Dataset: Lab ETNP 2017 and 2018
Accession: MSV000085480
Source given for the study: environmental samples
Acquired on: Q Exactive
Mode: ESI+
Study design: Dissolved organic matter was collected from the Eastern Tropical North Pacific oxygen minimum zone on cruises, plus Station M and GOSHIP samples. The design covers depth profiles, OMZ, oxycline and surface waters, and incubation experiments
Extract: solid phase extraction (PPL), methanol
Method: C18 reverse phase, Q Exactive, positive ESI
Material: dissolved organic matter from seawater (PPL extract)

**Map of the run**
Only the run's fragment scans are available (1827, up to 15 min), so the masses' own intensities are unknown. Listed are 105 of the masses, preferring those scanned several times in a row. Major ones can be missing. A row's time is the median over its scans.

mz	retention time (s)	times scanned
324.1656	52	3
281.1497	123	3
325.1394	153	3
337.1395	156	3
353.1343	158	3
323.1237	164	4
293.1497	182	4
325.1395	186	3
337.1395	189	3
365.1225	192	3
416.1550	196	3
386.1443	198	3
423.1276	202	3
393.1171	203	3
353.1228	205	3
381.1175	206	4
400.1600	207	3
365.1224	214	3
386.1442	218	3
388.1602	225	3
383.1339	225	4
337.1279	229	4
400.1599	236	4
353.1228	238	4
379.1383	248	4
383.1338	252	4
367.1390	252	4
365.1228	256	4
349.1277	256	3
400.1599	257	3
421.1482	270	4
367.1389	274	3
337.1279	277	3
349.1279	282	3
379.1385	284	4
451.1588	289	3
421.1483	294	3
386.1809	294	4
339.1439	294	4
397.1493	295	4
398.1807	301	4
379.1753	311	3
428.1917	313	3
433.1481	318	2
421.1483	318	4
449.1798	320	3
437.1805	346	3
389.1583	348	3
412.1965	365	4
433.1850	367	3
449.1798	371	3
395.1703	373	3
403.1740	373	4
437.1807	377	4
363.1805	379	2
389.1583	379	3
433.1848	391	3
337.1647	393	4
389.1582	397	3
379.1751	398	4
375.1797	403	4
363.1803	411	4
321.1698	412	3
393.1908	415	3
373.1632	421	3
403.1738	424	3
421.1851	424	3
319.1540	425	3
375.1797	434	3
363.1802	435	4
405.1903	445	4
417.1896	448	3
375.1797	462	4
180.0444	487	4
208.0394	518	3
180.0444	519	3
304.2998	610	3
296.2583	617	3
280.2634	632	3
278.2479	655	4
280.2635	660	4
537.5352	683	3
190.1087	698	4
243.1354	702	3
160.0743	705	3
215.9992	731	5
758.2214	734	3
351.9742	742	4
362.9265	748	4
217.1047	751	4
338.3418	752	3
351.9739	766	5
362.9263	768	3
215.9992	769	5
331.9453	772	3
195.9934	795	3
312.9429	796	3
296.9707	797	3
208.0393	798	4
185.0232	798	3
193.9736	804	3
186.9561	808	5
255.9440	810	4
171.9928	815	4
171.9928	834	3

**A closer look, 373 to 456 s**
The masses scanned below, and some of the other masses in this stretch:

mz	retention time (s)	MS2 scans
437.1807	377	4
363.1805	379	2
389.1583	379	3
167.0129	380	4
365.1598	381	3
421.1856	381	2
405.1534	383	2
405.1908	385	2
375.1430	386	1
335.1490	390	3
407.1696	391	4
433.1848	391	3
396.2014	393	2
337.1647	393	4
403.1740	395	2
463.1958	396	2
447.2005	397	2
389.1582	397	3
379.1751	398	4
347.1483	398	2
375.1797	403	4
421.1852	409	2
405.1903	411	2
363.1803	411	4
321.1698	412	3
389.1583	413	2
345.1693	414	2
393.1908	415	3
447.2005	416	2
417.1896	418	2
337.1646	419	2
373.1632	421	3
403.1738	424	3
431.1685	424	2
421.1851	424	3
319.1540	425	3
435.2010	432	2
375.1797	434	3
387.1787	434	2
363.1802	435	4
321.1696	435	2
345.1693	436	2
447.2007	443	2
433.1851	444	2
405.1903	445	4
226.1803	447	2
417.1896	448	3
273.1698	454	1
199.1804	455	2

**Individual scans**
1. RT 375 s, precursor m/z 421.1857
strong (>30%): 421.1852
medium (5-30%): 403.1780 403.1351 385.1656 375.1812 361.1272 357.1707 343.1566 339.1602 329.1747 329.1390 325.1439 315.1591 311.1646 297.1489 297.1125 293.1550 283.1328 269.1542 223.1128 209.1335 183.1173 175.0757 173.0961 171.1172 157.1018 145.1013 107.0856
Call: Likely formula C22H28O8 ([M+H]+, ion C22H29O8+).
Peaks:
107.0856 = C8H11+
145.1013 = C11H13+
157.1018 = C12H13+
171.1172 = C13H15+
173.0961 = C12H13O+
175.0757 = C11H11O2+
183.1173 = C14H15+
209.1335 = C16H17+
223.1128 = C16H15O+ (loss of C6H14O7)
269.1542 = C18H21O2+ (loss of C4H8O6)
283.1328 = C18H19O3+ (loss of C4H10O5)
297.1489 = C19H21O3+ (loss of C3H8O5)
311.1646 = C20H23O3+ (loss of C2H6O5)
315.1591 = C19H23O4+ (loss of C3H6O4)
325.1439 = C20H21O4+
329.1390 = C19H21O5+ (loss of C3H8O3)
329.1747 = C20H25O4+ (loss of C2H4O4)
339.1602 = C21H23O4+
357.1707 = C21H25O5+ (loss of CH2O2 + H2O)
361.1272 = C19H21O7+ (loss of C3H8O)
375.1812 = C21H27O6+ (loss of CH2O2)
385.1656 = C22H25O6+ (loss of 2 H2O)
421.1852 = C22H29O8+ precursor

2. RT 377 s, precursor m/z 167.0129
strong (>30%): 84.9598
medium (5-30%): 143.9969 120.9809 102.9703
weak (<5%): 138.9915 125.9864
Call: Reads as inorganic or metal-containing ion.

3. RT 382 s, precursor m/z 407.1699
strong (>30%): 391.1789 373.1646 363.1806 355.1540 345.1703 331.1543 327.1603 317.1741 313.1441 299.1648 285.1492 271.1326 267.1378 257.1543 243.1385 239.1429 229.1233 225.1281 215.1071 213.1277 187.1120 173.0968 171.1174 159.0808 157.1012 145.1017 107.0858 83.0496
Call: Ion formula probably C21H27O8+.
Peaks:
83.0496 = C5H7O+
107.0858 = C8H11+
145.1017 = C11H13+
157.1012 = C12H13+
159.0808 = C11H11O+
171.1174 = C13H15+
173.0968 = C12H13O+
187.1120 = C13H15O+
213.1277 = C15H17O+ (loss of C6H10O7)
215.1071 = C14H15O2+ (loss of C7H12O6)
225.1281 = C16H17O+ (loss of C5H10O7)
229.1233 = C15H17O2+ (loss of C6H10O6)
239.1429 = C17H19O+ (loss of C4H8O7)
243.1385 = C16H19O2+ (loss of C5H8O6)
257.1543 = C17H21O2+ (loss of C4H6O6)
267.1378 = C18H19O2+ (loss of C3H8O6)
271.1326 = C17H19O3+ (loss of C4H8O5)
285.1492 = C18H21O3+ (loss of C3H6O5)
299.1648 = C19H23O3+ (loss of C2H4O5)
313.1441 = C19H21O4+ (loss of C2H6O4)
317.1741 = C19H25O4+ (loss of C2H2O4)
327.1603 = C20H23O4+ (loss of CH4O4)
331.1543 = C19H23O5+ (loss of C2H4O3)
345.1703 = C20H25O5+ (loss of CH2O3)
363.1806 = C20H27O6+ (loss of CO2)

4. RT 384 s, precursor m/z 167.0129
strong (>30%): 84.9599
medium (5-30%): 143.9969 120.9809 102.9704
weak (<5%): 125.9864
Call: Reads as inorganic or metal-containing ion.

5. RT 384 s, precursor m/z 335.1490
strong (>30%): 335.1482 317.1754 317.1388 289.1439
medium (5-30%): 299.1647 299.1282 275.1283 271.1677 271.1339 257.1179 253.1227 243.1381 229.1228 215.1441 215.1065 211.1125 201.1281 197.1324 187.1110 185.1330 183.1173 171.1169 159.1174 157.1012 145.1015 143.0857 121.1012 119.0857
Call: Likely formula C18H22O6 ([M+H]+, ion C18H23O6+).
Peaks:
119.0857 = C9H11+
121.1012 = C9H13+
143.0857 = C11H11+ (loss of C7H12O6)
145.1015 = C11H13+ (loss of C7H10O6)
157.1012 = C12H13+ (loss of C6H10O6)
159.1174 = C12H15+ (loss of C6H8O6)
171.1169 = C13H15+ (loss of C5H8O6)
183.1173 = C14H15+ (loss of C4H8O6)
185.1330 = C14H17+ (loss of C4H6O6)
187.1110 = C13H15O+ (loss of C5H8O5)
197.1324 = C15H17+ (loss of C3H6O6)
201.1281 = C14H17O+ (loss of C4H6O5)
211.1125 = C15H15O+ (loss of C3H8O5)
215.1065 = C14H15O2+ (loss of C4H8O4)
215.1441 = C15H19O+ (loss of C3H4O5)
229.1228 = C15H17O2+ (loss of C3H6O4)
243.1381 = C16H19O2+ (loss of C2H4O4)
253.1227 = C17H17O2+
257.1179 = C16H17O3+ (loss of C2H6O3)
271.1339 = C17H19O3+ (loss of CH2O2 + H2O)
275.1283 = C16H19O4+ (loss of C2H4O2)
289.1439 = C17H21O4+ (loss of CH2O2)
299.1282 = C18H19O4+ (loss of 2 H2O)
317.1388 = C18H21O5+ (loss of H2O)
335.1482 = C18H23O6+ precursor

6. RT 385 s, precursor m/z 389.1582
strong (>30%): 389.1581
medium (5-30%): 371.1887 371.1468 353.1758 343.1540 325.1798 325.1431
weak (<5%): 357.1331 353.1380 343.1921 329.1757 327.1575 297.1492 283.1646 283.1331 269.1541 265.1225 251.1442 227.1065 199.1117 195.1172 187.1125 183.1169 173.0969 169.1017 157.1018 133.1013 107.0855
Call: Ion formula probably C21H25O7+. This scan alone may not settle the call.
Peaks:
107.0855 = C8H11+
133.1013 = C10H13+
157.1018 = C12H13+
169.1017 = C13H13+
173.0969 = C12H13O+
183.1169 = C14H15+
187.1125 = C13H15O+
195.1172 = C15H15+ (loss of C6H10O7)
199.1117 = C14H15O+ (loss of C7H10O6)
227.1065 = C15H15O2+ (loss of C6H10O5)
265.1225 = C18H17O2+ (loss of C3H8O5)
269.1541 = C18H21O2+ (loss of C3H4O5)
283.1331 = C18H19O3+ (loss of C3H6O4)
297.1492 = C19H21O3+ (loss of C2H4O4)
325.1431 = C20H21O4+ (loss of CH2O2 + H2O)
343.1540 = C20H23O5+ (loss of CH2O2)
353.1380 = C21H21O5+ (loss of 2 H2O)
357.1331 = C20H21O6+ (loss of CH4O)
389.1581 = C21H25O7+ precursor

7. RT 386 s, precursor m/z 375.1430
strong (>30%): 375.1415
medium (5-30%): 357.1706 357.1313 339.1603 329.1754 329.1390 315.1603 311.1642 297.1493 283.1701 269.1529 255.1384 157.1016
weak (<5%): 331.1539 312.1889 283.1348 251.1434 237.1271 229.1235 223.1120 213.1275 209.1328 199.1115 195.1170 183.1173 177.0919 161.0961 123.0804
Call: Neutral losses: CO2 to 331.1539, C6H8O6 to 199.1115. Low-mass fragments fit 157.1016 C12H13+, 123.0804 C8H11O+.

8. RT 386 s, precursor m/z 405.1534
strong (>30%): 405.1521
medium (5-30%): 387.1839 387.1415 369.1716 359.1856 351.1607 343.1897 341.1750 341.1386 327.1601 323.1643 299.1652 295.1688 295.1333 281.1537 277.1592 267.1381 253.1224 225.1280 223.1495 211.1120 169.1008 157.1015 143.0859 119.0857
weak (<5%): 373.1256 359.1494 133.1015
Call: Reads as metal adduct ion.

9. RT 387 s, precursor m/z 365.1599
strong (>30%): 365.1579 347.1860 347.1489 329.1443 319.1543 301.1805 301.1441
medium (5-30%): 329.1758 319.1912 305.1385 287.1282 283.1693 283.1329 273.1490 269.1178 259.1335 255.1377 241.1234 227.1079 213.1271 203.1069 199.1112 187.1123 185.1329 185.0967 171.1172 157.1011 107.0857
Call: Likely formula C19H24O7 ([M+H]+, ion C19H25O7+).
Peaks:
107.0857 = C8H11+
157.1011 = C12H13+
171.1172 = C13H15+ (loss of C6H10O7)
185.0967 = C13H13O+ (loss of C6H12O6)
185.1329 = C14H17+ (loss of C5H8O7)
187.1123 = C13H15O+ (loss of C6H10O6)
199.1112 = C14H15O+ (loss of C5H10O6)
203.1069 = C13H15O2+ (loss of C6H10O5)
213.1271 = C15H17O+ (loss of C4H8O6)
241.1234 = C16H17O2+ (loss of C3H8O5)
255.1377 = C17H19O2+ (loss of C2H6O5)
259.1335 = C16H19O3+ (loss of C3H6O4)
269.1178 = C17H17O3+
273.1490 = C17H21O3+ (loss of C2H4O4)
283.1329 = C18H19O3+
287.1282 = C17H19O4+ (loss of C2H6O3)
301.1441 = C18H21O4+ (loss of CH2O2 + H2O)
305.1385 = C17H21O5+ (loss of C2H4O2)
319.1543 = C18H23O5+ (loss of CH2O2)
347.1489 = C19H23O6+ (loss of H2O)
365.1579 = C19H25O7+ precursor

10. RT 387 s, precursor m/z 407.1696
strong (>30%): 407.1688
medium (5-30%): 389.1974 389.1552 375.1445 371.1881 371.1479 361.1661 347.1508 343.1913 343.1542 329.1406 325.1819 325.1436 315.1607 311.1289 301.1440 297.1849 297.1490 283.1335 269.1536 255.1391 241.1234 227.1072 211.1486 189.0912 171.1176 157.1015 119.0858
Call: Likely formula C21H26O8 ([M+H]+, ion C21H27O8+).
Peaks:
119.0858 = C9H11+
157.1015 = C12H13+
171.1176 = C13H15+
189.0912 = C12H13O2+
211.1486 = C16H19+ (loss of C5H8O8)
227.1072 = C15H15O2+ (loss of C6H12O6)
241.1234 = C16H17O2+ (loss of C5H10O6)
269.1536 = C18H21O2+ (loss of C3H6O6)
283.1335 = C18H19O3+ (loss of C3H8O5)
297.1490 = C19H21O3+ (loss of C2H6O5)
301.1440 = C18H21O4+ (loss of C3H6O4)
311.1289 = C19H19O4+
325.1436 = C20H21O4+
343.1542 = C20H23O5+ (loss of CH2O2 + H2O)
371.1479 = C21H23O6+ (loss of 2 H2O)
375.1445 = C20H23O7+ (loss of CH4O)
407.1688 = C21H27O8+ precursor

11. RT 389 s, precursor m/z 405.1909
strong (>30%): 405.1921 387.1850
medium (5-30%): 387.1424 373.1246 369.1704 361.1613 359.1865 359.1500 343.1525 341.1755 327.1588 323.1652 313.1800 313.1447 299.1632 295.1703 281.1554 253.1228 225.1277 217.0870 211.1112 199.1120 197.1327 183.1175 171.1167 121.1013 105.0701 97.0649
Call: Likely formula C22H28O7 ([M+H]+, ion C22H29O7+).
Peaks:
97.0649 = C6H9O+
105.0701 = C8H9+
121.1013 = C9H13+
171.1167 = C13H15+
183.1175 = C14H15+
197.1327 = C15H17+
199.1120 = C14H15O+
211.1112 = C15H15O+ (loss of C7H14O6)
225.1277 = C16H17O+ (loss of C6H12O6)
253.1228 = C17H17O2+ (loss of C5H12O5)
295.1703 = C20H23O2+ (loss of C2H6O5)
313.1800 = C20H25O3+ (loss of C2H4O4)
323.1652 = C21H23O3+
327.1588 = C20H23O4+ (loss of C2H6O3)
341.1755 = C21H25O4+ (loss of CH2O2 + H2O)
359.1500 = C20H23O6+ (loss of C2H6O)
359.1865 = C21H27O5+ (loss of CH2O2)
369.1704 = C22H25O5+ (loss of 2 H2O)
405.1921 = C22H29O7+ precursor

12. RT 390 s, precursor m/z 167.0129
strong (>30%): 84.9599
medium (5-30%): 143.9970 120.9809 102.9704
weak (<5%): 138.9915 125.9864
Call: Reads as inorganic or metal-containing ion.

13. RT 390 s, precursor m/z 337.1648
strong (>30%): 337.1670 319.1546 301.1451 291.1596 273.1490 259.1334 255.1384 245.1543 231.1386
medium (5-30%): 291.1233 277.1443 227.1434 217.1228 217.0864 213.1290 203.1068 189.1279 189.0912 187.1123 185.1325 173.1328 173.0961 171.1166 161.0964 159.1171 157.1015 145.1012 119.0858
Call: Neutral losses: H2O to 319.1546, CH2O2 to 291.1596, C2H4O2 to 277.1443, CH2O2 + H2O to 273.1490. Low-mass fragments fit 173.1328 C13H17+, 171.1166 C13H15+, 159.1171 C12H15+, 157.1015 C12H13+, 145.1012 C11H13+, 119.0858 C9H11+.

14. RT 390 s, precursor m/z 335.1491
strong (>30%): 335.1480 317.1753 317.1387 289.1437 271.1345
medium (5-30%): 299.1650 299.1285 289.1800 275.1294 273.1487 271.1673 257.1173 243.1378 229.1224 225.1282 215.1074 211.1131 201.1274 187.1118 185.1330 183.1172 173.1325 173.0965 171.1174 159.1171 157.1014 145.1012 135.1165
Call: Likely formula C18H22O6 ([M+H]+, ion C18H23O6+).
Peaks:
135.1165 = C10H15+
145.1012 = C11H13+ (loss of C7H10O6)
157.1014 = C12H13+ (loss of C6H10O6)
159.1171 = C12H15+ (loss of C6H8O6)
171.1174 = C13H15+ (loss of C5H8O6)
173.0965 = C12H13O+ (loss of C6H10O5)
173.1325 = C13H17+ (loss of C5H6O6)
183.1172 = C14H15+ (loss of C4H8O6)
185.1330 = C14H17+ (loss of C4H6O6)
187.1118 = C13H15O+ (loss of C5H8O5)
201.1274 = C14H17O+ (loss of C4H6O5)
215.1074 = C14H15O2+ (loss of C4H8O4)
225.1282 = C16H17O+ (loss of C2H6O5)
229.1224 = C15H17O2+ (loss of C3H6O4)
243.1378 = C16H19O2+ (loss of C2H4O4)
257.1173 = C16H17O3+ (loss of C2H6O3)
273.1487 = C17H21O3+ (loss of CH2O3)
289.1437 = C17H21O4+ (loss of CH2O2)
299.1285 = C18H19O4+ (loss of 2 H2O)
317.1387 = C18H21O5+ (loss of H2O)
335.1480 = C18H23O6+ precursor

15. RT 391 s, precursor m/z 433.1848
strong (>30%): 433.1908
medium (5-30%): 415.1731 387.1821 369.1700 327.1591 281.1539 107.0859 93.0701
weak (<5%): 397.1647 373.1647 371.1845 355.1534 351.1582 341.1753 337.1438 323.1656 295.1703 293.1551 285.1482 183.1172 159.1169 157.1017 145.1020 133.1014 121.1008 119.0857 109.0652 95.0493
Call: Neutral losses: 2 H2O to 397.1647, C2H4O2 to 373.1647, CH2O2 + H2O to 369.1700. Low-mass fragments fit 159.1169 C12H15+, 157.1017 C12H13+, 133.1014 C10H13+, 121.1008 C9H13+, 119.0857 C9H11+, 109.0652 C7H9O+, 107.0859 C8H11+, 95.0493 C6H7O+, 93.0701 C7H9+.

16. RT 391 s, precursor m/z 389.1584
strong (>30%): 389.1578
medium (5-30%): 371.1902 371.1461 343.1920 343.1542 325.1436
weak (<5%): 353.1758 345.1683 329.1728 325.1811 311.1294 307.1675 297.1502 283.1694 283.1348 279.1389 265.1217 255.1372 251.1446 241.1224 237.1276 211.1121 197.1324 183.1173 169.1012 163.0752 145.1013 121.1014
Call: Ion formula probably C21H25O7+. This scan alone may not settle the call.
Peaks:
121.1014 = C9H13+
145.1013 = C11H13+
163.0752 = C10H11O2+
169.1012 = C13H13+
183.1173 = C14H15+
197.1324 = C15H17+ (loss of C6H8O7)
211.1121 = C15H15O+ (loss of C6H10O6)
237.1276 = C17H17O+ (loss of C4H8O6)
241.1224 = C16H17O2+ (loss of C5H8O5)
255.1372 = C17H19O2+ (loss of C4H6O5)
265.1217 = C18H17O2+ (loss of C3H8O5)
279.1389 = C19H19O2+ (loss of C2H6O5)
283.1694 = C19H23O2+ (loss of C2H2O5)
325.1436 = C20H21O4+ (loss of CH2O2 + H2O)
343.1542 = C20H23O5+ (loss of CH2O2)
389.1578 = C21H25O7+ precursor

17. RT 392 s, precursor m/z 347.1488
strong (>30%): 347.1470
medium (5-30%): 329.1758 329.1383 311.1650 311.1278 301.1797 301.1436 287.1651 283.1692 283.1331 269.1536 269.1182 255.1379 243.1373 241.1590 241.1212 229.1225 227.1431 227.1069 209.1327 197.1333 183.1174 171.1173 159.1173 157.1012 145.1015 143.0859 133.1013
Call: Likely formula C19H22O6 ([M+H]+, ion C19H23O6+).
Peaks:
133.1013 = C10H13+
143.0859 = C11H11+
145.1015 = C11H13+
157.1012 = C12H13+ (loss of C7H10O6)
159.1173 = C12H15+ (loss of C7H8O6)
171.1173 = C13H15+ (loss of C6H8O6)
183.1174 = C14H15+ (loss of C5H8O6)
197.1333 = C15H17+ (loss of C4H6O6)
209.1327 = C16H17+ (loss of C3H6O6)
227.1069 = C15H15O2+ (loss of C4H8O4)
227.1431 = C16H19O+ (loss of C3H4O5)
229.1225 = C15H17O2+ (loss of C4H6O4)
241.1590 = C17H21O+ (loss of C2H2O5)
243.1373 = C16H19O2+ (loss of C3H4O4)
255.1379 = C17H19O2+ (loss of C2H4O4)
269.1182 = C17H17O3+ (loss of C2H6O3)
269.1536 = C18H21O2+ (loss of CH2O4)
283.1331 = C18H19O3+ (loss of CH2O2 + H2O)
301.1436 = C18H21O4+ (loss of CH2O2)
311.1278 = C19H19O4+ (loss of 2 H2O)
329.1383 = C19H21O5+ (loss of H2O)
347.1470 = C19H23O6+ precursor
Chance of each structure for C19H22O6 [M+H]+:
Gibberellic acid, C=C1CC23CC1(O)CCC2C12C=CC(O)C(C)(C(=O)O1)C2C3C(=O)O: 0.17
Ponalactone A, CC(C)C1OC(=O)C=C2C1=CC1OC(=O)C3(C)C(O)C4OC4C2(C)C13: 0.06
not listed: 0.77

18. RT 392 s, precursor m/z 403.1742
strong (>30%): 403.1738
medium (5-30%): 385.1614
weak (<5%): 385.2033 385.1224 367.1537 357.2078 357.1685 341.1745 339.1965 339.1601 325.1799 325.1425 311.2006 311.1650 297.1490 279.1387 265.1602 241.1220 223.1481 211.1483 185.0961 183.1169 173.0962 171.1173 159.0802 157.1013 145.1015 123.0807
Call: Ion formula probably C22H27O7+. This scan alone may not settle the call.
Peaks:
123.0807 = C8H11O+
145.1015 = C11H13+
157.1013 = C12H13+
159.0802 = C11H11O+
171.1173 = C13H15+
173.0962 = C12H13O+
183.1169 = C14H15+
185.0961 = C13H13O+
211.1483 = C16H19+ (loss of C6H8O7)
223.1481 = C17H19+ (loss of C5H8O7)
241.1220 = C16H17O2+ (loss of C6H10O5)
279.1387 = C19H19O2+ (loss of C3H8O5)
297.1490 = C19H21O3+ (loss of C3H6O4)
311.1650 = C20H23O3+ (loss of C2H4O4)
325.1425 = C20H21O4+ (loss of C2H6O3)
325.1799 = C21H25O3+ (loss of CH2O4)
339.1601 = C21H23O4+ (loss of CH2O2 + H2O)
341.1745 = C21H25O4+ (loss of CH2O3)
367.1537 = C22H23O5+ (loss of 2 H2O)
403.1738 = C22H27O7+ precursor

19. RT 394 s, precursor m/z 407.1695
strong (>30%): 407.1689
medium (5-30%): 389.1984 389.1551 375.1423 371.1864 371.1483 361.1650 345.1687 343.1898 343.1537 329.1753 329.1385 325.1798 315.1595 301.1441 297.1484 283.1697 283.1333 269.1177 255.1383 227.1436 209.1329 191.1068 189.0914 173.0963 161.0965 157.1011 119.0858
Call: Ion formula probably C21H27O8+. This scan alone may not settle the call.
Peaks:
119.0858 = C9H11+
157.1011 = C12H13+
161.0965 = C11H13O+
173.0963 = C12H13O+
189.0914 = C12H13O2+
191.1068 = C12H15O2+
209.1329 = C16H17+ (loss of C5H10O8)
227.1436 = C16H19O+ (loss of C5H8O7)
255.1383 = C17H19O2+ (loss of C4H8O6)
269.1177 = C17H17O3+ (loss of C4H10O5)
283.1333 = C18H19O3+ (loss of C3H8O5)
283.1697 = C19H23O2+ (loss of C2H4O6)
297.1484 = C19H21O3+ (loss of C2H6O5)
301.1441 = C18H21O4+ (loss of C3H6O4)
315.1595 = C19H23O4+ (loss of C2H4O4)
329.1385 = C19H21O5+ (loss of C2H6O3)
329.1753 = C20H25O4+ (loss of CH2O4)
343.1537 = C20H23O5+ (loss of CH2O2 + H2O)
345.1687 = C20H25O5+ (loss of CH2O3)
361.1650 = C20H25O6+ (loss of CH2O2)
371.1483 = C21H23O6+ (loss of 2 H2O)
407.1689 = C21H27O8+ precursor

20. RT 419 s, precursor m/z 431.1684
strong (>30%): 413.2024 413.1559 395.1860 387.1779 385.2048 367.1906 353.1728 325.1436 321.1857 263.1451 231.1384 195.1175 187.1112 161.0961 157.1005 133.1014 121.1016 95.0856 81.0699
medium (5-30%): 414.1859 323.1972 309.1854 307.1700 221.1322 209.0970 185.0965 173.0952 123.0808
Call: Neutral losses: CO2 to 387.1779. Low-mass fragments fit 133.1014 C10H13+, 123.0808 C8H11O+, 121.1016 C9H13+, 95.0856 C7H11+, 81.0699 C6H9+.

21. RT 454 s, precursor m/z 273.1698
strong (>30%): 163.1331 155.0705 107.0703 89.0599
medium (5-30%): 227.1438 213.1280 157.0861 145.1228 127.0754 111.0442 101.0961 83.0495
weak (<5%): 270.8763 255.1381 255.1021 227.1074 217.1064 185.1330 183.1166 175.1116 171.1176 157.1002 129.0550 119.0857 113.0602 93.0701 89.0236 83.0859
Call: Ion formula probably C14H25O5+.
Peaks:
83.0495 = C5H7O+ (loss of C9H18O4)
83.0859 = C6H11+ (loss of C8H14O5)
89.0599 = C4H9O2+ (loss of C10H16O3)
101.0961 = C6H13O+ (loss of C8H12O4)
107.0703 = C4H11O3+ (loss of C10H14O2)
111.0442 = C6H7O2+ (loss of C8H18O3)
127.0754 = C7H11O2+ (loss of C7H14O3)
145.1228 = C8H17O2+ (loss of C6H8O3)
155.0705 = C8H11O3+ (loss of C6H14O2)
157.0861 = C8H13O3+ (loss of C6H12O2)
163.1331 = C8H19O3+ (loss of C6H6O2)
Chance of each structure for C14H26O6 [M+H-H2O]+:
6-[2-(2-butoxyethoxy)ethoxy]-6-oxohexanoic acid, CCCCOCCOCCOC(=O)CCCCC(=O)O: 0.14
not listed: 0.86

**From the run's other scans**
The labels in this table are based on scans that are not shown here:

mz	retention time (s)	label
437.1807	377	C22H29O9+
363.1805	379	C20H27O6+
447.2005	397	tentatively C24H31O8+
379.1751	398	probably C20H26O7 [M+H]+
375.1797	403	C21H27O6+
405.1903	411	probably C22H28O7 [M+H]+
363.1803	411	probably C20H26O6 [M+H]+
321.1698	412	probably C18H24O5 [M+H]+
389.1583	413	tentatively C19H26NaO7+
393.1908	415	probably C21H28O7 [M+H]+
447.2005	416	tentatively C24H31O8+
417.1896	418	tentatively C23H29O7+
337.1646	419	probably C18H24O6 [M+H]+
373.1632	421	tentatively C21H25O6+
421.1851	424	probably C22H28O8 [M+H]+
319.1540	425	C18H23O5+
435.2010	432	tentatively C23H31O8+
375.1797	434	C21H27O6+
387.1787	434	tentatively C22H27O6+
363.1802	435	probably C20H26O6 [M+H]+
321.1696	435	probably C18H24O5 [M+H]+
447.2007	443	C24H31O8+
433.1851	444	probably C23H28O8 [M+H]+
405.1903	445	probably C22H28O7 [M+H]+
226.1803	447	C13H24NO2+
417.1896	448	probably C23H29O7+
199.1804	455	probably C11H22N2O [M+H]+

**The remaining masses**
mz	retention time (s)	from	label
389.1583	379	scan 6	tentatively C21H25O7+
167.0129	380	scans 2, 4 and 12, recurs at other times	probably an inorganic or metal-containing ion (perhaps background, or a peak's tail)
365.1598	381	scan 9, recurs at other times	probably C19H24O7 [M+H]+ (perhaps background, or a peak's tail)
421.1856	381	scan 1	probably C22H28O8 [M+H]+
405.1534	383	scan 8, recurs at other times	probably a metal adduct ion (perhaps background, or a peak's tail)
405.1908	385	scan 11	probably C22H28O7 [M+H]+
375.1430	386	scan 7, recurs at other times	unlabelled (perhaps background, or a peak's tail)
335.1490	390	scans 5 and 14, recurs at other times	probably C18H22O6 [M+H]+ (perhaps background, or a peak's tail)
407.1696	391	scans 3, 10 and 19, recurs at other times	probably C21H26O8 [M+H]+ (perhaps background, or a peak's tail)
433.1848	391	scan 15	unlabelled
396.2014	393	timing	probably [M+NH4]+ of the molecule that gives 379.1751 (C20H26O7)
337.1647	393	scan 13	unlabelled
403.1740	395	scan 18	tentatively C22H27O7+
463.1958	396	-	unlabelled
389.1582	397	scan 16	tentatively C21H25O7+
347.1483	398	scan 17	probably C19H22O6 [M+H]+
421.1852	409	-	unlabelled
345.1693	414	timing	probably [M+H-H2O]+ of the molecule that gives 363.1803 (C20H26O6)
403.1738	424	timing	probably [M+H-H2O]+ of the molecule that gives 421.1851 (C22H28O8)
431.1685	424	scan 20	unlabelled
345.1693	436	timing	probably [M+H-H2O]+ of the molecule that gives 363.1802 (C20H26O6)
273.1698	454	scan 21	tentatively C14H25O5+

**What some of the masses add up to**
- At 398 s, 2 masses probably come from one molecule, C20H26O7: 379.1751 [M+H]+ and 396.2014 [M+NH4]+.
- At 411 s, 2 masses probably come from one molecule, C20H26O6: 363.1803 [M+H]+ and 345.1693 [M+H-H2O]+.
- At 424 s, 2 masses probably come from one molecule, C22H28O8: 421.1851 [M+H]+ and 403.1738 [M+H-H2O]+.
- At 435 s, 2 masses probably come from one molecule, C20H26O6: 363.1802 [M+H]+ and 345.1693 [M+H-H2O]+.